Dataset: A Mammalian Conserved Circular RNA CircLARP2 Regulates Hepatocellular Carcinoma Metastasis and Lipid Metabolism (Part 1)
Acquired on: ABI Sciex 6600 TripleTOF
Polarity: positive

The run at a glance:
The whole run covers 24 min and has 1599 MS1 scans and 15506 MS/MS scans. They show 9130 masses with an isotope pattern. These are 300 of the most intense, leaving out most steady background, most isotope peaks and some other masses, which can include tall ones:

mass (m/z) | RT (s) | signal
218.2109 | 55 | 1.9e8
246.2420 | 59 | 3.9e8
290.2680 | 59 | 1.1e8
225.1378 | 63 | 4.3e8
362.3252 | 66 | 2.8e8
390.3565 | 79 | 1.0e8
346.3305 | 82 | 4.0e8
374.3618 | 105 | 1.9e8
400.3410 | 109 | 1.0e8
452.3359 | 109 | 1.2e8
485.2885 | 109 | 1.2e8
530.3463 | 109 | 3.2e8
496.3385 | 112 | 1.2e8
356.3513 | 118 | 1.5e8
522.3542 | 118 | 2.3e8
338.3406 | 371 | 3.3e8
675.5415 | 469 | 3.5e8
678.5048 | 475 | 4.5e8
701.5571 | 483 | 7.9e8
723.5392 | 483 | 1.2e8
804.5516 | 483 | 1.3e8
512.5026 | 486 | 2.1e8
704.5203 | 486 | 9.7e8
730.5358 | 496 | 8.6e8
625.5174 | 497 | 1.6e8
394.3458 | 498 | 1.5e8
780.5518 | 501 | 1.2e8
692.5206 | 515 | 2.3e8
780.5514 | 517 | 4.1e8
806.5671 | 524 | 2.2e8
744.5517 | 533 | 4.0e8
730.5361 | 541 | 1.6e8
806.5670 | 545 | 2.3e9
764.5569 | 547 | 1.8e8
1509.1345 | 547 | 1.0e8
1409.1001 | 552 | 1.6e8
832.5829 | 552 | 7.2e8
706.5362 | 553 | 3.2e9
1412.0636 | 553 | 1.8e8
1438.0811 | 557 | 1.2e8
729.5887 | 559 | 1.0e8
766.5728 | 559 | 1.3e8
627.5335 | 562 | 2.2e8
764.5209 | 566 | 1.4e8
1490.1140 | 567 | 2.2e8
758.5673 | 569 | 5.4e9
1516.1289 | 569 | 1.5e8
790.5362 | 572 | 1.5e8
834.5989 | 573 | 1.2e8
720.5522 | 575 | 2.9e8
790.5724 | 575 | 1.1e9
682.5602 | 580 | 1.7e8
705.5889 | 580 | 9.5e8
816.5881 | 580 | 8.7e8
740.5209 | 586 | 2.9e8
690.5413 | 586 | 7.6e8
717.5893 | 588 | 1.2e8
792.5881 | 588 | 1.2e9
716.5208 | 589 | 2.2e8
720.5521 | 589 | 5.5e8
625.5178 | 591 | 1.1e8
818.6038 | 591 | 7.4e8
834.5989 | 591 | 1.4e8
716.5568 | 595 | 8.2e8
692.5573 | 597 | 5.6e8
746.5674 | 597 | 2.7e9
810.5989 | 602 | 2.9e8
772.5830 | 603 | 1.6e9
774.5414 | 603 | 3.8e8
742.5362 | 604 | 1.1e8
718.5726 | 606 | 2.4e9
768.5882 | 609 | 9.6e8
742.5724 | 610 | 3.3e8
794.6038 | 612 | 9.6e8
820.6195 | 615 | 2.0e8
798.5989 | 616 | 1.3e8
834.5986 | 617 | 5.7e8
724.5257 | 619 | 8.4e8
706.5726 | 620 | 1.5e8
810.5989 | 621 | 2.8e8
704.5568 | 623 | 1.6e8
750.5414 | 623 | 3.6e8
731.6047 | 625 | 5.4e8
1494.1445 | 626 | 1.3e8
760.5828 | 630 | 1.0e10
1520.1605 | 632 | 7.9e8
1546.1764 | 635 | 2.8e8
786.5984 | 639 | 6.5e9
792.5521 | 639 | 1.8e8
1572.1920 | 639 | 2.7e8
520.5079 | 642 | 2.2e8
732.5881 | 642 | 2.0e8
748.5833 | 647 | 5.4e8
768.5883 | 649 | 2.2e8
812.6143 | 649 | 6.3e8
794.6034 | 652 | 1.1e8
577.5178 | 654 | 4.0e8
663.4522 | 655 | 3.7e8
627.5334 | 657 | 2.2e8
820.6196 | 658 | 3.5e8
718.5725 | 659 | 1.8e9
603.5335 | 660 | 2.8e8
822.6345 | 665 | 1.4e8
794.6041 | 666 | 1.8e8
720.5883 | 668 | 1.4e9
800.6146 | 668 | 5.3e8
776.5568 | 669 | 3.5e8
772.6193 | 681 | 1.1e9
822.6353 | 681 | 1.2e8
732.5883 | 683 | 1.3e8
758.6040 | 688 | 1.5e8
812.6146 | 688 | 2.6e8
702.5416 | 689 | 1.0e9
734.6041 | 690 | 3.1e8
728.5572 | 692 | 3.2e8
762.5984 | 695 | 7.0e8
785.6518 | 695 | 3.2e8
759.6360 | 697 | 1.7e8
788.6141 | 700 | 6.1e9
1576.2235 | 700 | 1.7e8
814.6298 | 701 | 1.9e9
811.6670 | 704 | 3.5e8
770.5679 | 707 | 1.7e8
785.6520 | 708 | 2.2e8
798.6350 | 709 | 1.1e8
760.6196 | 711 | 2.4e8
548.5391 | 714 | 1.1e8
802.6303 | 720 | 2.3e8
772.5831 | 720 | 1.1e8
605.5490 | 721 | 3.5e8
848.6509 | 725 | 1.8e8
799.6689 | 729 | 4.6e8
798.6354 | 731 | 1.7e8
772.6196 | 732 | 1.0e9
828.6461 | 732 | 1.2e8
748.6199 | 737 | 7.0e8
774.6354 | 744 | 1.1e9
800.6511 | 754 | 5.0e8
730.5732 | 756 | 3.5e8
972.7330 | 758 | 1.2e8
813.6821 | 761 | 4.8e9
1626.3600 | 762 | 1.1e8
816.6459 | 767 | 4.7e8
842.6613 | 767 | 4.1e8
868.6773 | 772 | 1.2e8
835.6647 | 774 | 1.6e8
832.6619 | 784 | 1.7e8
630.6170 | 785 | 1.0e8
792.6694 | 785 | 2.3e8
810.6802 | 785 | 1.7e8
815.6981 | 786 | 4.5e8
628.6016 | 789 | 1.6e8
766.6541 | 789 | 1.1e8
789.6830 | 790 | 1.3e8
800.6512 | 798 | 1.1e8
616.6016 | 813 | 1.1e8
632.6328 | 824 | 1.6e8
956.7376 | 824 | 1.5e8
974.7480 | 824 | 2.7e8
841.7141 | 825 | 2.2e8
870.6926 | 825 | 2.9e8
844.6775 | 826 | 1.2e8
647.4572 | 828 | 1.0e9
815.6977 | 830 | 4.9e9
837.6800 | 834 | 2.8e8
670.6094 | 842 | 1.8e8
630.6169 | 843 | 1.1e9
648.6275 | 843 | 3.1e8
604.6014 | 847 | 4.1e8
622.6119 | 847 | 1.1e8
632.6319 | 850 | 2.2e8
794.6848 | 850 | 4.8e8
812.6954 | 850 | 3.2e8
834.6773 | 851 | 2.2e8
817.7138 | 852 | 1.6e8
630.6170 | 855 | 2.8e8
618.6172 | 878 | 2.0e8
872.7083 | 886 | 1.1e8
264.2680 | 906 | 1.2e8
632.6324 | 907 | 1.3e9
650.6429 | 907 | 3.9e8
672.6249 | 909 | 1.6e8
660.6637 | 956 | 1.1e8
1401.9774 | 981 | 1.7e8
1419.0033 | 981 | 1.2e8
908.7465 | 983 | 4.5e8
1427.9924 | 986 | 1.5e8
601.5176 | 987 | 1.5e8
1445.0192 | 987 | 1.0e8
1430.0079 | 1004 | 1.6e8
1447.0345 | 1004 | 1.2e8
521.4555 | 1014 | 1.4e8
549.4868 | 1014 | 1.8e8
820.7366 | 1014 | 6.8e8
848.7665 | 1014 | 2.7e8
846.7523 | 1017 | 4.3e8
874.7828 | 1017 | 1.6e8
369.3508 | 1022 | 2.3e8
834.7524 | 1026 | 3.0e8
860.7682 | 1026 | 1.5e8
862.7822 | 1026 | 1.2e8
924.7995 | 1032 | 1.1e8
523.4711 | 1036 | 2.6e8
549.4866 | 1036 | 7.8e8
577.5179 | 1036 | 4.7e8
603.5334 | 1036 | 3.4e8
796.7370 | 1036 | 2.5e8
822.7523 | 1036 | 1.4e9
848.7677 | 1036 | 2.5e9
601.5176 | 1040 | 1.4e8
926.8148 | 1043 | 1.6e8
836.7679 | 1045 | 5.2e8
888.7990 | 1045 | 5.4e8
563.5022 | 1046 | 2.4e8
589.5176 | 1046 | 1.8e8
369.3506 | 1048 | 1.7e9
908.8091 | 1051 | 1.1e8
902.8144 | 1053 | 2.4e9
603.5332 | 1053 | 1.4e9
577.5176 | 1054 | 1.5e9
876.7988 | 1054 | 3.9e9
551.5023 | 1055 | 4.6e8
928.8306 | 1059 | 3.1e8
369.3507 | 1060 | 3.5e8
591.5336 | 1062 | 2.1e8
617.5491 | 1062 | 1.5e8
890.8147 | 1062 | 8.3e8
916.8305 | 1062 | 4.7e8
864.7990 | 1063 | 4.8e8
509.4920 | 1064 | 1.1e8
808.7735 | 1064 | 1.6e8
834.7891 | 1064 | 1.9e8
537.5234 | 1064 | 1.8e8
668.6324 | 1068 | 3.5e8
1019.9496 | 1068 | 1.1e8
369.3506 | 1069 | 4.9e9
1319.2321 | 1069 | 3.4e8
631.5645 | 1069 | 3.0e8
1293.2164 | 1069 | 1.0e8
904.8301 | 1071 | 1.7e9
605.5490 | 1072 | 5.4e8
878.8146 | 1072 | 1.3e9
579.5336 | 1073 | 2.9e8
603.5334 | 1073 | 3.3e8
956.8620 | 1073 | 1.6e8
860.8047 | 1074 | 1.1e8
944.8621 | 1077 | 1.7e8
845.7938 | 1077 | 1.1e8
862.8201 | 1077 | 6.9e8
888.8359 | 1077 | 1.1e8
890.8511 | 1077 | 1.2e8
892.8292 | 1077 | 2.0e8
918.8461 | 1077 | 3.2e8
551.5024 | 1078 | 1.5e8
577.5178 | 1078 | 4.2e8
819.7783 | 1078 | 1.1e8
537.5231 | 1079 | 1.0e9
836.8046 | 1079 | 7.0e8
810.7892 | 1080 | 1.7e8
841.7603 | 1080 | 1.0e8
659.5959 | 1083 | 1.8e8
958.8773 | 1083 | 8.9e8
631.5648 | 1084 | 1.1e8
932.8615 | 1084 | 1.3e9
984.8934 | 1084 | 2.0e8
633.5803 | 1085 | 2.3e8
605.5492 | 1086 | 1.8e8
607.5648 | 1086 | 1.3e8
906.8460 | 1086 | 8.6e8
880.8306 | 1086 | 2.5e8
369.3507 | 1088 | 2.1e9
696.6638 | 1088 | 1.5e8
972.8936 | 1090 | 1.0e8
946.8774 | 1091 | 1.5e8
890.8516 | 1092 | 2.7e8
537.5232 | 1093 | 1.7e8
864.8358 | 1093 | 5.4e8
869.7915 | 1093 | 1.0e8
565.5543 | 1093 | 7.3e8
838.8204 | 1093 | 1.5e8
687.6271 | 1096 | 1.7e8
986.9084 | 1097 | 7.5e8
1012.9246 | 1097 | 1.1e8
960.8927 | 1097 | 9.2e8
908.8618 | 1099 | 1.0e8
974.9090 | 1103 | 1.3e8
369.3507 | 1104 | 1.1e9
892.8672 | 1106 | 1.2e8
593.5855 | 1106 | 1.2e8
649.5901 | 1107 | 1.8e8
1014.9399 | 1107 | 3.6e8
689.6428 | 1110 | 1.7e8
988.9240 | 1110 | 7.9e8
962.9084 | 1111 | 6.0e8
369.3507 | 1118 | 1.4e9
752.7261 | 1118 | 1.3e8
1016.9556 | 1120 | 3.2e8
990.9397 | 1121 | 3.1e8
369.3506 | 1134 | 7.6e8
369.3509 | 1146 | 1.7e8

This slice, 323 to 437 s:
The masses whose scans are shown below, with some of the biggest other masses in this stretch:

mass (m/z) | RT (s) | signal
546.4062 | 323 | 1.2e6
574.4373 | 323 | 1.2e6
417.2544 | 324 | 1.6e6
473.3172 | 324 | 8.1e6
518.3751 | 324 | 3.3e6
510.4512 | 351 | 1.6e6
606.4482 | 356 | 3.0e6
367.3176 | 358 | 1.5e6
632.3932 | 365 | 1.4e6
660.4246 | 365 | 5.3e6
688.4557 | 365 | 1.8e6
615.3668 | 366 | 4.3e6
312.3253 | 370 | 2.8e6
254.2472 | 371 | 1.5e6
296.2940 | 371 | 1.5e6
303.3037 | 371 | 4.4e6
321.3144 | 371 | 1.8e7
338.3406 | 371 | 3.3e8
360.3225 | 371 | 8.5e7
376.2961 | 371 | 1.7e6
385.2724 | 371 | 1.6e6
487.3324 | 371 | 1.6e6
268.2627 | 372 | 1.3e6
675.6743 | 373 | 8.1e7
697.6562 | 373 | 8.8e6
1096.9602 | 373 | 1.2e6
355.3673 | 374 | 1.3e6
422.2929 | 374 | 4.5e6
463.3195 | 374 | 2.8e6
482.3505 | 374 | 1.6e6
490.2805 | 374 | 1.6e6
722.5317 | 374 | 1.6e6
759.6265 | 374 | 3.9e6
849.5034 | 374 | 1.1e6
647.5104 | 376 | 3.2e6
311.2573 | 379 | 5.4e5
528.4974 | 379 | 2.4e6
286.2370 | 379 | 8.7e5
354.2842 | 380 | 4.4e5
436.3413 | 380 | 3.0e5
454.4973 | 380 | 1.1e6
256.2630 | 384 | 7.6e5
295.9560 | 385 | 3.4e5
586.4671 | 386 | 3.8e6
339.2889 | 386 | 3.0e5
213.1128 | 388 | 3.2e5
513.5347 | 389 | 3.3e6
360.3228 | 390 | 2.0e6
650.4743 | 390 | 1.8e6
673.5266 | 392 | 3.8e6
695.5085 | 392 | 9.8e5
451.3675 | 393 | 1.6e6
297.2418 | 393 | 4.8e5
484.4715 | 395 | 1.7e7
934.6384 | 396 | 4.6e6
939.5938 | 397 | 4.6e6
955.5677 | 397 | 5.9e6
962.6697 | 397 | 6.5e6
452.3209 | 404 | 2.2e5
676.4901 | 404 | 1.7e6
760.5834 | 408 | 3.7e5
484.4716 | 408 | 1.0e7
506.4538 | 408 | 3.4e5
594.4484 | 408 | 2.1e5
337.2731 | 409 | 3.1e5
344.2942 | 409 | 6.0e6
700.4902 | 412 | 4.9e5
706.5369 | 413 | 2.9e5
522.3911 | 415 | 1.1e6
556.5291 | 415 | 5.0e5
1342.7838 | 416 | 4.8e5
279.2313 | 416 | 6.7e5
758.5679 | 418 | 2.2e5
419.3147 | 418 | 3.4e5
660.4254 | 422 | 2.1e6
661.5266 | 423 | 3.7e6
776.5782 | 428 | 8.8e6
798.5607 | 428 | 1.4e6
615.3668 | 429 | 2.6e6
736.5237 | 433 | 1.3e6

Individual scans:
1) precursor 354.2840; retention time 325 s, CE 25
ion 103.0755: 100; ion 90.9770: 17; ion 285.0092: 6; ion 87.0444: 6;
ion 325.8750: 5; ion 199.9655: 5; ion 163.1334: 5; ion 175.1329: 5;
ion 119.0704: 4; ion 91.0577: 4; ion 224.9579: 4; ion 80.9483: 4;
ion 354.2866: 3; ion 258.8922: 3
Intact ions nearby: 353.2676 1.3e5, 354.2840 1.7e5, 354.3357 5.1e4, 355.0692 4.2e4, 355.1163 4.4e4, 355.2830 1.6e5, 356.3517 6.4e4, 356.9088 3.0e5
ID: Tentative composition C17H40NO6+. (p = 0.67).
Candidates for C17H36O6 [M+NH4]+, with the chance of each:
CCCCOCCOCCOCOCCOCCOCCCC, p=0.33
not listed, p=0.67
Peak assignments:
354.2866 precursor
175.1329 C9H19O3+
163.1334 C8H19O3+ (C9H21NO3 lost)
119.0704 C5H11O3+
103.0755 C5H11O2+
87.0444 C4H7O2+

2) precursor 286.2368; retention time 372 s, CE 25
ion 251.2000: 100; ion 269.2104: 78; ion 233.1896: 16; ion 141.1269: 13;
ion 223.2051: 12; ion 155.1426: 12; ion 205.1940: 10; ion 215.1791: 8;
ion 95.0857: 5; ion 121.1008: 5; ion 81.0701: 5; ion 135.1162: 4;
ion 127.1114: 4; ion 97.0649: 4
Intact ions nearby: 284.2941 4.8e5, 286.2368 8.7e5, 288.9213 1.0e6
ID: Ion C16H32NO3+, likely [M+NH4]+ of C16H28O3; structure open. (p = 0.85).
Peak assignments:
269.2104 C16H29O3+ (NH3 lost)
251.2000 C16H27O2+ (H2O + NH3 lost)
233.1896 C16H25O+ (2 H2O + NH3 lost)
223.2051 C15H27O+ (CH5NO2 lost)
215.1791 C16H23+
155.1426 C10H19O+ (C6H13NO2 lost)
141.1269 C9H17O+ (C7H15NO2 lost)
135.1162 C10H15+
127.1114 C8H15O+ (C8H17NO2 lost)
121.1008 C9H13+
97.0649 C6H9O+ (C10H23NO2 lost)
95.0857 C7H11+ (C9H21NO3 lost)
81.0701 C6H9+

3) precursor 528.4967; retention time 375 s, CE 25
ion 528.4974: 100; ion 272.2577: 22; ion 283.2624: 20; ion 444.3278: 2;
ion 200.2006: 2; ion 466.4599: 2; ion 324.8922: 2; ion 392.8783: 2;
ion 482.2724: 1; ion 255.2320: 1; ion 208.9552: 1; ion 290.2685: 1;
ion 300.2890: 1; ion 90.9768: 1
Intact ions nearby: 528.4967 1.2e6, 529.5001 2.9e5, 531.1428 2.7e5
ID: Ion C32H66NO4+, likely [M+H]+ of C32H65NO4; structure open. (p = 0.95). Likely class: Fatty Acyls.
Candidates for C32H65NO4 [M+H]+, with the chance of each:
CCCCCCCCCCCCCCCC(=O)OCCN(CCCCCCCCCC)CCOCCO (in silico), p=0.20
not listed, p=0.80
Peak assignments:
528.4974 precursor
290.2685 C16H36NO3+
283.2624 C18H35O2+
272.2577 C16H34NO2+
255.2320 C16H31O2+
200.2006 C12H26NO+

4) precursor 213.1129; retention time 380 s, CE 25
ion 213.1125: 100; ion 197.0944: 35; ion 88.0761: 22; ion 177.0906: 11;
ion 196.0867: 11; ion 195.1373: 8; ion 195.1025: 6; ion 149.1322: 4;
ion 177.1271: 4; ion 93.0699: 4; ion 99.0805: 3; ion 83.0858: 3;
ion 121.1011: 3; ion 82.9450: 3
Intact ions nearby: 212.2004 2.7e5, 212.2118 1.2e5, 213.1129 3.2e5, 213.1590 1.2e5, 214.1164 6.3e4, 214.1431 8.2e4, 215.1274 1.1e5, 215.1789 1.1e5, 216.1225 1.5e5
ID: Ion C12H13N4+, likely [M+H]+ of C12H12N4; structure open.

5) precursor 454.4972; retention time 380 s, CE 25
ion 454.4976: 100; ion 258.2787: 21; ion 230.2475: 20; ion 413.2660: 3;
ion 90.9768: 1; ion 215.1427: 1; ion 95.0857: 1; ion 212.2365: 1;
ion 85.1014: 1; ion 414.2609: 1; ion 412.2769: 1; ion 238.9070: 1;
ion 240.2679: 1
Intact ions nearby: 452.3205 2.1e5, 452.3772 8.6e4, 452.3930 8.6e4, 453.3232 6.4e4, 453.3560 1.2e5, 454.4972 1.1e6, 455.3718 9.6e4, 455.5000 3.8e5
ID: Ion formula C30H64NO+; adduct and structure open. (p = 0.99).
Candidates for C30H63NO [M+H]+, with the chance of each:
N-tetradecylhexadecan-1-amine oxide, CCCCCCCCCCCCCCCC[NH+]([O-])CCCCCCCCCCCCCC, p=0.34
not listed, p=0.66
Peak assignments:
454.4976 precursor
258.2787 C16H36NO+ (C14H28 lost)
230.2475 C14H32NO+
212.2365 C14H30N+
95.0857 C7H11+

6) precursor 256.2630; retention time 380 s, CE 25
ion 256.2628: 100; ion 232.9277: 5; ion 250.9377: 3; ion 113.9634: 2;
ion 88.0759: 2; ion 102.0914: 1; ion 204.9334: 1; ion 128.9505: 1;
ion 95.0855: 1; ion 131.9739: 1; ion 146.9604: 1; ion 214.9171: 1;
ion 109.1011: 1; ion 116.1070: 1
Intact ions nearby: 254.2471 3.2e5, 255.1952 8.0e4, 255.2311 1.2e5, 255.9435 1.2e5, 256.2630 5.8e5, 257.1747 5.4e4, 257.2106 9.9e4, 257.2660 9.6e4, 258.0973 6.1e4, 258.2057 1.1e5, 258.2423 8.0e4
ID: Tentative composition C16H34NO+. This spectrum alone may not be enough to confirm it.

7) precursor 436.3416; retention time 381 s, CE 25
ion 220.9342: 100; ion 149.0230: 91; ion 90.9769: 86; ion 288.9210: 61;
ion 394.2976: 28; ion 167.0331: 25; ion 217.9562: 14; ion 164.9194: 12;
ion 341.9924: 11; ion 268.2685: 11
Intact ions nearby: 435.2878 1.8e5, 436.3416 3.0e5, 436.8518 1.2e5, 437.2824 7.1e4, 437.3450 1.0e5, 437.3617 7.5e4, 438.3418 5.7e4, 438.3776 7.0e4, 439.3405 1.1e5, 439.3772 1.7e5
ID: Ion formula C26H46NO4+; adduct and structure open. This ion alone may not settle the call. Much of the strong signal is not assigned to this ion.

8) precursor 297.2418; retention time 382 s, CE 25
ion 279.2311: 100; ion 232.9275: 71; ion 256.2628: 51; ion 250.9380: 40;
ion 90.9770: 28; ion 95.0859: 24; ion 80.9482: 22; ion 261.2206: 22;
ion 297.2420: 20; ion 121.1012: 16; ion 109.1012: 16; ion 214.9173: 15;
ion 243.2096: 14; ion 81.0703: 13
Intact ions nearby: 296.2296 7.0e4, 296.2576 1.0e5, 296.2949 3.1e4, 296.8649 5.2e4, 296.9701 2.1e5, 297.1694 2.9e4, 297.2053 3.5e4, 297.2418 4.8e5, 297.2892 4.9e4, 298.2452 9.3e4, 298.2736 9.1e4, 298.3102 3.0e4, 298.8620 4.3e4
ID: Ion formula C18H33O3+; adduct and structure open.

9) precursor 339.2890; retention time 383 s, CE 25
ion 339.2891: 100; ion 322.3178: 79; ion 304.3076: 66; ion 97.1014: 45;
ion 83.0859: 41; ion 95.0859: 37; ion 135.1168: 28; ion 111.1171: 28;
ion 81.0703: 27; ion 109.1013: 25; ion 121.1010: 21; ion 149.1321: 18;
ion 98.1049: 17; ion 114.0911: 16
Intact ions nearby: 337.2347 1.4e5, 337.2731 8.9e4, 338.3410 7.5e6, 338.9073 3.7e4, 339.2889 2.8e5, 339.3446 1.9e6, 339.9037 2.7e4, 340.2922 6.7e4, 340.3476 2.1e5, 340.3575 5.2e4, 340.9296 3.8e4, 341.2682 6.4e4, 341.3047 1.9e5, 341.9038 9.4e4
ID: Ion formula C21H39O3+; adduct and structure open. (p = 1.00) The spectrum may be mixed.
Peak assignments:
339.2891 precursor
149.1321 C11H17+ (C10H22O3 lost)
135.1168 C10H15+
121.1010 C9H13+
111.1171 C8H15+
109.1013 C8H13+
97.1014 C7H13+
95.0859 C7H11+
83.0859 C6H11+
81.0703 C6H9+

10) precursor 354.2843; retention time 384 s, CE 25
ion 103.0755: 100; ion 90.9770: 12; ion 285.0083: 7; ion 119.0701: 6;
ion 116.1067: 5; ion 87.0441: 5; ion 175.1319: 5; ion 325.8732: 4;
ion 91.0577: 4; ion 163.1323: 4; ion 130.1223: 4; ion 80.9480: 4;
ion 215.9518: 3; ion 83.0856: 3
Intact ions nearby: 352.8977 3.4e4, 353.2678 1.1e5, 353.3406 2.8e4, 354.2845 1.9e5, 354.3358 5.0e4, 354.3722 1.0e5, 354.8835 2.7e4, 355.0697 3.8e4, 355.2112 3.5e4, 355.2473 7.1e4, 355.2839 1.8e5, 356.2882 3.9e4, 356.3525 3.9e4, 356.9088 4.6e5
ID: Tentative composition C17H40NO6+. (p = 0.67).
Candidates for C17H36O6 [M+NH4]+, with the chance of each:
CCCCOCCOCCOCOCCOCCOCCCC, p=0.33
not listed, p=0.67
Peak assignments:
163.1323 C8H19O3+ (C9H21NO3 lost)
119.0701 C5H11O3+
103.0755 C5H11O2+
87.0441 C4H7O2+

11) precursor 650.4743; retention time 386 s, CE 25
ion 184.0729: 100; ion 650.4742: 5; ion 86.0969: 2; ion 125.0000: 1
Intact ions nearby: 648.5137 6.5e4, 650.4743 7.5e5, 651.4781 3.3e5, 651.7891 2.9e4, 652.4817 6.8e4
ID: Ion formula C34H69NO8P+; adduct and structure open. (p = 1.00).
Peak assignments:
650.4742 precursor
184.0729 C5H15NO4P+

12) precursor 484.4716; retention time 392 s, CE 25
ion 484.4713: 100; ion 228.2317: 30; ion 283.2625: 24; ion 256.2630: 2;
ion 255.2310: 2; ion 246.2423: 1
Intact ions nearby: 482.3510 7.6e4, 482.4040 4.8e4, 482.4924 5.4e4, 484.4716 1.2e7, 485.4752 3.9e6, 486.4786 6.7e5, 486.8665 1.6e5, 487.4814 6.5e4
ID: Tentative composition C30H62NO3+. (p = 0.84).
Candidates for C30H61NO3 [M+H]+, with the chance of each:
CCCCCCCCCCCCCCCC(=O)OCCN(CCO)CCCCCCCCCC (in silico), p=0.10
not listed, p=0.90
Peak assignments:
484.4713 precursor
283.2625 C18H35O2+
256.2630 C16H34NO+
246.2423 C14H32NO2+
228.2317 C14H30NO+

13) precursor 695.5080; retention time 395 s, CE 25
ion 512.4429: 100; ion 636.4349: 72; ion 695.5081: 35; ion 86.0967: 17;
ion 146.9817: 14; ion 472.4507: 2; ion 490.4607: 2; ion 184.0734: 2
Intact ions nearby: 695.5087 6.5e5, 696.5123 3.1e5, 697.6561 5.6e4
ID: [M+Na]+ of SM 32:2;O2, C37H73N2O6P. (p = 0.92).
Peak assignments:
695.5081 precursor
636.4349 C34H64NNaO6P+ (C3H9N lost)
512.4429 C32H59NNaO2+ (C5H14NO4P lost)
146.9817 C2H5NaO4P+
86.0967 C5H12N+

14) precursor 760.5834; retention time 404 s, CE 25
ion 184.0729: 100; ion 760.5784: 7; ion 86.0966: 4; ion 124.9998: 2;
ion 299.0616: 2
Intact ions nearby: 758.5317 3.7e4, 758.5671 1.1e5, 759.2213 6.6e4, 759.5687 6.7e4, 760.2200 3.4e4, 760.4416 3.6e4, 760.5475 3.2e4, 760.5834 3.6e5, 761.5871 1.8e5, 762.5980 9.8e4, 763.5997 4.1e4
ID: Ion C42H83NO8P+, likely [M+H]+ of C42H82NO8P; structure open. (p = 0.94).
Peak assignments:
760.5784 precursor
184.0729 C5H15NO4P+

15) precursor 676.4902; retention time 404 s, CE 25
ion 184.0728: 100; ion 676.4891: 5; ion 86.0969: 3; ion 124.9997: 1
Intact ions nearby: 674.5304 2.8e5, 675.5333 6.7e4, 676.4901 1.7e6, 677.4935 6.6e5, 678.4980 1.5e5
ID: [M+H]+ of PC 28:1, C36H70NO8P. (p = 0.99).
Peak assignments:
676.4891 precursor
184.0728 C5H15NO4P+

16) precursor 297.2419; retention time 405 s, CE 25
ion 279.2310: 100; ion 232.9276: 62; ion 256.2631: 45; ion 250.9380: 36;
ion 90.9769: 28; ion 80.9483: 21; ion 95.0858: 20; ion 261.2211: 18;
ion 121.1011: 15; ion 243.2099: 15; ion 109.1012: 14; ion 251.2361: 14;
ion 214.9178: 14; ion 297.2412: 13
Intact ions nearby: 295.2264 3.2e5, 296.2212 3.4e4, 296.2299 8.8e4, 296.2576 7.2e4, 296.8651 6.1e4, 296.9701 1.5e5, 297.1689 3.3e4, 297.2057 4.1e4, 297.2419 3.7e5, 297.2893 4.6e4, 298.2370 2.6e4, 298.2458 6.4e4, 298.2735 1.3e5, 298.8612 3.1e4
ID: Ion formula C18H33O3+; adduct and structure open.

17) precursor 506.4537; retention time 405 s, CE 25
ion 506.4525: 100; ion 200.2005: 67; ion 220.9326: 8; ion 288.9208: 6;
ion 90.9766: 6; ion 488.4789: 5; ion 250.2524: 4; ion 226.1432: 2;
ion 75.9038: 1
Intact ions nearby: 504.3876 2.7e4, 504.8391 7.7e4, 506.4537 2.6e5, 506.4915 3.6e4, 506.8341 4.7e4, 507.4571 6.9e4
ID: Tentative composition C30H61NNaO3+. This ion alone may not settle the call. (p = 0.80).
Peak assignments:
506.4525 precursor
250.2524 C17H32N+
200.2005 C12H26NO+

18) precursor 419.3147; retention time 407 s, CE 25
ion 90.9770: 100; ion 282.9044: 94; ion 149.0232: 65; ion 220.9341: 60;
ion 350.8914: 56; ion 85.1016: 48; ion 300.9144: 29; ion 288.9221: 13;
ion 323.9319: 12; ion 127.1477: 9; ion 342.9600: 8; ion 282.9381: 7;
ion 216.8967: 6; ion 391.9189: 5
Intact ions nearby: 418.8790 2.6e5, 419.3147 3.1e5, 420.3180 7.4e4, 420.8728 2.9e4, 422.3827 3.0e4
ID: Ion formula C26H43O4+; adduct and structure open. Much of the strong signal is not assigned to this ion.

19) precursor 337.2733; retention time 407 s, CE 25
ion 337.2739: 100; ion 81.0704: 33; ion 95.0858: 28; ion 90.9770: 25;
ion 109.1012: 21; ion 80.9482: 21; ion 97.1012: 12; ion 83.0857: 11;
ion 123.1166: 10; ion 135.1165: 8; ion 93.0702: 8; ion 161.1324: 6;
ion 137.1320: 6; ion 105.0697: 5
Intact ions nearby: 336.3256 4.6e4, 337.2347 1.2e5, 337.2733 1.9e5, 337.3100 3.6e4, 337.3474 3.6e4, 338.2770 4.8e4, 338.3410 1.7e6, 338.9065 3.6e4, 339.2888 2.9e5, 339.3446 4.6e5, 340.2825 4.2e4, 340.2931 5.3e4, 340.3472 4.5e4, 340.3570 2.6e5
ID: Ion formula C21H37O3+; adduct and structure open. May be an in-source fragment. (p = 1.00).
Peak assignments:
337.2739 precursor
161.1324 C12H17+ (C9H20O3 lost)
137.1320 C10H17+
135.1165 C10H15+
123.1166 C9H15+
109.1012 C8H13+
105.0697 C8H9+
97.1012 C7H13+
95.0858 C7H11+
93.0702 C7H9+
83.0857 C6H11+
81.0704 C6H9+

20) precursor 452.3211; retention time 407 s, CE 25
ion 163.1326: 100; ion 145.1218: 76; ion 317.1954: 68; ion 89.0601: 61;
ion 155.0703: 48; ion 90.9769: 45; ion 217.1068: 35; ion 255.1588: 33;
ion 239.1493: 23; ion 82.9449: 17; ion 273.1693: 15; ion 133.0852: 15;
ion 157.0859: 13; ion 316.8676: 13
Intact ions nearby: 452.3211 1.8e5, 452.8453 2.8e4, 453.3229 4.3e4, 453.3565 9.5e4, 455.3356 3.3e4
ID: Likely Bis[2-(2-butoxyethoxy)ethyl] hexandioate, CCCCOCCOCCOC(=O)CCCCC(=O)OCCOCCOCCCC or a close isomer (C22H42O8, [M+NH4]+). (p = 0.88).
Candidates for C22H42O8 [M+NH4]+, with the chance of each:
Bis[2-(2-butoxyethoxy)ethyl] hexandioate, CCCCOCCOCCOC(=O)CCCCC(=O)OCCOCCOCCCC, p=0.34
bis[2-(2-butoxyethoxy)ethyl] 2-propylpropanedioate, CCCCOCCOCCOC(=O)C(CCC)C(=O)OCCOCCOCCCC, p=0.04
bis[2-[2-(2-methylpropoxy)ethoxy]ethyl] hexanedioate, CC(C)COCCOCCOC(=O)CCCCC(=O)OCCOCCOCC(C)C, p=0.04
bis[2-(2-butoxyethoxy)ethyl] 3-methylpentanedioate, CCCCOCCOCCOC(=O)CC(C)CC(=O)OCCOCCOCCCC, p=0.03
not listed, p=0.55
Peak assignments:
239.1493 C10H23O6+
217.1068 C10H17O5+
163.1326 C8H19O3+
157.0859 C8H13O3+
155.0703 C8H11O3+
145.1218 C8H17O2+
133.0852 C6H13O3+
89.0601 C4H9O2+

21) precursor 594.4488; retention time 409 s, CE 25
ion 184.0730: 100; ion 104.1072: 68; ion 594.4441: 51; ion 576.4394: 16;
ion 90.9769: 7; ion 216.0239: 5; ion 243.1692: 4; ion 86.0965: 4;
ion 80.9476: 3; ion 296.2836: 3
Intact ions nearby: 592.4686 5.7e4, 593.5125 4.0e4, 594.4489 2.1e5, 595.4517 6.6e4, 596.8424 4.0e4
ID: lysophosphatidylcholine; LPC 23:0; C31H64NO7P; [M+H]+.
Peak assignments:
594.4441 precursor
576.4394 C31H63NO6P+ (H2O lost)
184.0730 C5H15NO4P+
104.1072 C5H14NO+

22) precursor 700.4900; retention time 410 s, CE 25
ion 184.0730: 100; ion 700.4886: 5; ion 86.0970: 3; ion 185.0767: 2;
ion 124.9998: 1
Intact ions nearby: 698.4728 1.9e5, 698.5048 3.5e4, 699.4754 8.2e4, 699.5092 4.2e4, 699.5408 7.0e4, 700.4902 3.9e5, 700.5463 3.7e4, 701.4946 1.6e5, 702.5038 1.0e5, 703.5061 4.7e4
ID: Ion C38H71NO8P+, likely [M+H]+ of C38H70NO8P; structure open. (p = 1.00). Likely class: Glycerophospholipids.
Peak assignments:
700.4886 precursor
184.0730 C5H15NO4P+

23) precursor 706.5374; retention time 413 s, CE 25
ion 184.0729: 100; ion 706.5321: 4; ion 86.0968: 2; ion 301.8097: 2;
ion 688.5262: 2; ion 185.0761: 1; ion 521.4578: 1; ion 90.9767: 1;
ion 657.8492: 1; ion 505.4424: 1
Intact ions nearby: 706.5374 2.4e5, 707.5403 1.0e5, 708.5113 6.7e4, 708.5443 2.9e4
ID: PC 30:0, C38H76NO8P, [M+H]+; phosphatidylcholine by its class-specific fragments. Sum composition; the individual chains are not resolved.
Peak assignments:
706.5321 precursor
184.0729 C5H15NO4P+

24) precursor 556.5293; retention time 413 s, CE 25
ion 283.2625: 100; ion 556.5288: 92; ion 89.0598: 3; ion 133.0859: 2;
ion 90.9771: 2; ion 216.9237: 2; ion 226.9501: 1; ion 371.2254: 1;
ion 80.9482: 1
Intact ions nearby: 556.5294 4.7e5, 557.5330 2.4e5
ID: Precursor ion composition C34H70NO4+; no structure assigned.
Peak assignments:
556.5288 precursor
283.2625 C18H35O2+

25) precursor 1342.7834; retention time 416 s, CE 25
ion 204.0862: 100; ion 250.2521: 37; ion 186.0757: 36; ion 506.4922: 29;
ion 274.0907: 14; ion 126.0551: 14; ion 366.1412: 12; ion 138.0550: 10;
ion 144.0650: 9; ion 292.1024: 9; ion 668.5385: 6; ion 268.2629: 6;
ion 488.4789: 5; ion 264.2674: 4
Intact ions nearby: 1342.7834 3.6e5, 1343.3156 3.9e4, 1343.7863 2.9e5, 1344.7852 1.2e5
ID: Ion C64H116N3O26+, likely [M+H]+ of C64H115N3O26; structure open. (p = 0.92).
Candidates for C64H115N3O26 [M+H]+, with the chance of each:
CCCCCCCCCCCCC=CC(O)C(COC1OC(CO)C(OC2OC(CO)C(OC3OC(CO)C(O)C(O)C3NC(C)=O)C(OC3(C(=O)O)CC(O)C(NC(C)=O)C(C(O)C(O)CO)O3)C2O)C(O)C1O)NC(=O)CCCCCCCCCCCCCCC (in silico), p=0.08
GM2 d18:1/15:0, CCCCCCCCCCCCCC=CC(O)C(COC1OC(CO)C(OC2OC(CO)C(OC3OC(CO)C(O)C(O)C3NC(C)=O)C(OC3(C(=O)O)CC(O)C(NC(C)=O)C(C(O)C(O)CO)O3)C2O)C(O)C1O)NC(=O)CCCCCCCCCCCCCC, p=0.04
not listed, p=0.88
Peak assignments:
506.4922 C33H64NO2+
488.4789 C28H62N3O3+
292.1024 C11H18NO8+
268.2629 C17H34NO+
204.0862 C8H14NO5+
186.0757 C8H12NO4+
144.0650 C6H10NO3+
138.0550 C7H8NO2+
126.0551 C6H8NO2+

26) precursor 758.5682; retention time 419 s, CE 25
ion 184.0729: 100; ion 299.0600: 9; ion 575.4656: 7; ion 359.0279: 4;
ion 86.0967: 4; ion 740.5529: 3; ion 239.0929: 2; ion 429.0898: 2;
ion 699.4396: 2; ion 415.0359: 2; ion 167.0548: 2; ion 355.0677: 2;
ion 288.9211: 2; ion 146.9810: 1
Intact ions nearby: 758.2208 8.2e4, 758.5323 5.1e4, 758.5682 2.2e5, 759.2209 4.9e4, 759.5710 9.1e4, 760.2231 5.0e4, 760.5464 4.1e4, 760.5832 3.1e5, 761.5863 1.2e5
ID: Fragments are those of a phosphatidylcholine. Mass fits PC 34:2, C42H80NO8P, as [M+H]+.
Peak assignments:
575.4656 C36H63O5+
184.0729 C5H15NO4P+
86.0967 C5H12N+

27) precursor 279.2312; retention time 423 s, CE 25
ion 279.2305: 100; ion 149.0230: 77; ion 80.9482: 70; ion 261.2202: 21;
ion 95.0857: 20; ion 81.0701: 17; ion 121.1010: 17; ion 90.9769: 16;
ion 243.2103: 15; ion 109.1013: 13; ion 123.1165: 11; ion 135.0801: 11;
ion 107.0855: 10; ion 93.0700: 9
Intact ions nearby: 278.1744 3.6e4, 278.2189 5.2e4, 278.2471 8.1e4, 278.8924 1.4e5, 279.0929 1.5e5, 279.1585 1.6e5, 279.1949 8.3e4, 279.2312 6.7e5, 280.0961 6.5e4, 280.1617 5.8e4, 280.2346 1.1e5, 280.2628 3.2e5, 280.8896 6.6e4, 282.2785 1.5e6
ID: Ion formula C18H31O2+; adduct and structure open.

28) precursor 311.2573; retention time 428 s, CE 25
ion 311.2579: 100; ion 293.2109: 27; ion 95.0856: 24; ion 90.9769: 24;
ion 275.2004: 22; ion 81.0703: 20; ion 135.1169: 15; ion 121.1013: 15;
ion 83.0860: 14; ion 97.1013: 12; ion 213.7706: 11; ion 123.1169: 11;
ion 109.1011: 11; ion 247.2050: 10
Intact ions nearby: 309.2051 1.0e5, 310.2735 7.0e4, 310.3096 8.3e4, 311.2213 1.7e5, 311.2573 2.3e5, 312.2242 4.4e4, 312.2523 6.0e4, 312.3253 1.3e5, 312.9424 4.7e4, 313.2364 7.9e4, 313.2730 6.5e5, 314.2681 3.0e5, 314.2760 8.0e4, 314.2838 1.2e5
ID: Ion formula C19H35O3+; adduct and structure open. (p = 1.00).
Peak assignments:
311.2579 precursor
247.2050 C17H27O+
135.1169 C10H15+ (C9H20O3 lost)
123.1169 C9H15+ (C10H20O3 lost)
121.1013 C9H13+ (C10H22O3 lost)
109.1011 C8H13+
97.1013 C7H13+
95.0856 C7H11+
83.0860 C6H11+
81.0703 C6H9+

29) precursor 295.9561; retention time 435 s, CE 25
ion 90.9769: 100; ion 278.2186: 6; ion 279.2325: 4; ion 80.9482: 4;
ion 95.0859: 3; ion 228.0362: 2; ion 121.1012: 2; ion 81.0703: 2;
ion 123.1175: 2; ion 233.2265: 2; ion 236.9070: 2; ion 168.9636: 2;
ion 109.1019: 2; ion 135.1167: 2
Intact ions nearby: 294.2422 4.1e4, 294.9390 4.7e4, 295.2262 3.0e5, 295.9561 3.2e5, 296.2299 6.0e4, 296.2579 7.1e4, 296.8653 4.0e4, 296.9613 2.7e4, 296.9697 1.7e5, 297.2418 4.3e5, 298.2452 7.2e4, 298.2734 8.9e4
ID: Likely inorganic or metal-containing ion. (p = 0.80)

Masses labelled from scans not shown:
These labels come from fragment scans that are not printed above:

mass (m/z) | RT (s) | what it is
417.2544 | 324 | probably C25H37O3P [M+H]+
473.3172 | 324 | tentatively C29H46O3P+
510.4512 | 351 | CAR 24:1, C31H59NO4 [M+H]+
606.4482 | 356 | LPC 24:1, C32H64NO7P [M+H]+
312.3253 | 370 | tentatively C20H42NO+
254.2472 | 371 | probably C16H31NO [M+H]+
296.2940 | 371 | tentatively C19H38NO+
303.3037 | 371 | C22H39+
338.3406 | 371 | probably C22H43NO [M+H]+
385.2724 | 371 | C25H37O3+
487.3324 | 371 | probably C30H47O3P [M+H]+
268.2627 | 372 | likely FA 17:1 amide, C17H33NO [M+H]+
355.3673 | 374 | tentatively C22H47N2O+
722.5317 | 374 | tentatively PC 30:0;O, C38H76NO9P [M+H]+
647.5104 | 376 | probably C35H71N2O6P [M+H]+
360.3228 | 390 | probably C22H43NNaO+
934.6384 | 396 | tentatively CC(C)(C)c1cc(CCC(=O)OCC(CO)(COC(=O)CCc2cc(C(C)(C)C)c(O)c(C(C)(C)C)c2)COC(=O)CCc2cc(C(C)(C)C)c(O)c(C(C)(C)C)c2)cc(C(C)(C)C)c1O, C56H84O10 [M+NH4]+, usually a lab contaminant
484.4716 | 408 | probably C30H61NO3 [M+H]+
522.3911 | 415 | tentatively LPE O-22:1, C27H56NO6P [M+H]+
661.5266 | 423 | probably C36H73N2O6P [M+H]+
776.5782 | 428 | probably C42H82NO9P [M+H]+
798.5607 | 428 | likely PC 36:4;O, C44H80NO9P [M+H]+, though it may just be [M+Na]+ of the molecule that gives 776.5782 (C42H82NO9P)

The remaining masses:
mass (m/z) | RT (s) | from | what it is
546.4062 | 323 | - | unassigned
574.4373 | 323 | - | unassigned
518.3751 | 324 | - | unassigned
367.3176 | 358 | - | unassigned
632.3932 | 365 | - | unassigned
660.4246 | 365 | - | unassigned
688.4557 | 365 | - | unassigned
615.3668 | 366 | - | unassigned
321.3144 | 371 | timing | probably [M+H-NH3]+ of the molecule that gives 338.3406 (C22H43NO)
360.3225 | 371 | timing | probably [M+Na]+ of the molecule that gives 338.3406 (C22H43NO)
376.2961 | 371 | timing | probably [M+K]+ of the molecule that gives 338.3406 (C22H43NO)
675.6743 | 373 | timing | probably [2M+H]+ of the molecule that gives 338.3406 (C22H43NO)
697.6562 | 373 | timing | probably [2M+Na]+ of the molecule that gives 338.3406 (C22H43NO)
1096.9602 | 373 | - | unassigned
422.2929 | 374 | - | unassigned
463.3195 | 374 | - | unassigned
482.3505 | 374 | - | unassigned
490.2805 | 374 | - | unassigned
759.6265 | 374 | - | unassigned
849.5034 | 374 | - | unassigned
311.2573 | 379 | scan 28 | C19H35O3+
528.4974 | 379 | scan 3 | probably C32H65NO4 [M+H]+
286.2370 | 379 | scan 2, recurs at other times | probably C16H28O3 [M+NH4]+ (perhaps background, or a peak's tail)
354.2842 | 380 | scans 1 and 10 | tentatively C17H40NO6+
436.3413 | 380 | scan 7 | probably C26H46NO4+ (the spectrum may be mixed)
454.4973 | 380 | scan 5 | C30H64NO+
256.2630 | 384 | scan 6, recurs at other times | tentatively C16H34NO+ (perhaps background, or a peak's tail)
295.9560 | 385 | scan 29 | probably an inorganic or metal-containing ion
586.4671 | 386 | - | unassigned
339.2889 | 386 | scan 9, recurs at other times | C21H39O3+ (the spectrum may be mixed) (perhaps background, or a peak's tail)
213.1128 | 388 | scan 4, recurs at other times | probably C12H12N4 [M+H]+ (perhaps background, or a peak's tail)
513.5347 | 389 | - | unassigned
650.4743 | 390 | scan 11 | C34H69NO8P+
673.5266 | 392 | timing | probably [M+H]+ of the molecule that gives 695.5085 (SM 32:2;O2)
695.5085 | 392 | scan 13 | SM 32:2;O2, C37H73N2O6P [M+Na]+
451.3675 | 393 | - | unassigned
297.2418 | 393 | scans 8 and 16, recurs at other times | probably C18H33O3+ (perhaps background, or a peak's tail)
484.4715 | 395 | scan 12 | tentatively C30H62NO3+
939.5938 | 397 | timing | probably [M+Na]+ of the molecule that gives 934.6384 (C56H84O10), usually a lab contaminant
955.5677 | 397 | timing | probably [M+K]+ of the molecule that gives 934.6384 (C56H84O10), usually a lab contaminant
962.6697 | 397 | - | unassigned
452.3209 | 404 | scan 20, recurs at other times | likely Bis[2-(2-butoxyethoxy)ethyl] hexandioate or an isomer, C22H42O8 [M+NH4]+, usually a lab contaminant (perhaps background, or a peak's tail)
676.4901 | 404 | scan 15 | PC 28:1, C36H70NO8P [M+H]+
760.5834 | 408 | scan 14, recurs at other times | probably C42H82NO8P [M+H]+ (perhaps background, or a peak's tail)
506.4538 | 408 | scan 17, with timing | probably [M+Na]+ of the molecule that gives 484.4716 (C30H61NO3)
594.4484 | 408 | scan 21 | LPC 23:0, C31H64NO7P [M+H]+
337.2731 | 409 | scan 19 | C21H37O3+
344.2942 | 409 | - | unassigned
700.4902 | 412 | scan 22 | probably C38H70NO8P [M+H]+
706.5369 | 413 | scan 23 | PC 30:0, C38H76NO8P [M+H]+
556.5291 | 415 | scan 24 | C34H70NO4+
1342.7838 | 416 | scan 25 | probably C64H115N3O26 [M+H]+
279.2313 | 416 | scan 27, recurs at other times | probably C18H31O2+ (perhaps background, or a peak's tail)
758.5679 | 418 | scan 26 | PC 34:2, C42H80NO8P [M+H]+
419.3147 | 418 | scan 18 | probably C26H43O4+ (the spectrum may be mixed)
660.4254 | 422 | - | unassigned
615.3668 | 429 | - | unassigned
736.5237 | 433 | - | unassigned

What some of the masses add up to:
- At 371 s, 6 masses probably come from one molecule, C22H43NO: 338.3406 [M+H]+, 360.3225 [M+Na]+, 376.2961 [M+K]+, 675.6743 [2M+H]+, 697.6562 [2M+Na]+ and 321.3144 [M+H-NH3]+.
- At 392 s, 2 masses probably come from one molecule, SM 32:2;O2 (C37H73N2O6P): 695.5085 [M+Na]+ and 673.5266 [M+H]+.
- At 396 s, 3 masses probably come from one molecule, tentatively CC(C)(C)c1cc(CCC(=O)OCC(CO)(COC(=O)CCc2cc(C(C)(C)C)c(O)c(C(C)(C)C)c2)COC(=O)CCc2cc(C(C)(C)C)c(O)c(C(C)(C)C)c2)cc(C(C)(C)C)c1O (C56H84O10), usually a lab contaminant: 934.6384 [M+NH4]+, 939.5938 [M+Na]+ and 955.5677 [M+K]+.
- At 408 s, 2 masses probably come from one molecule, C30H61NO3: 484.4716 [M+H]+ and 506.4538 [M+Na]+.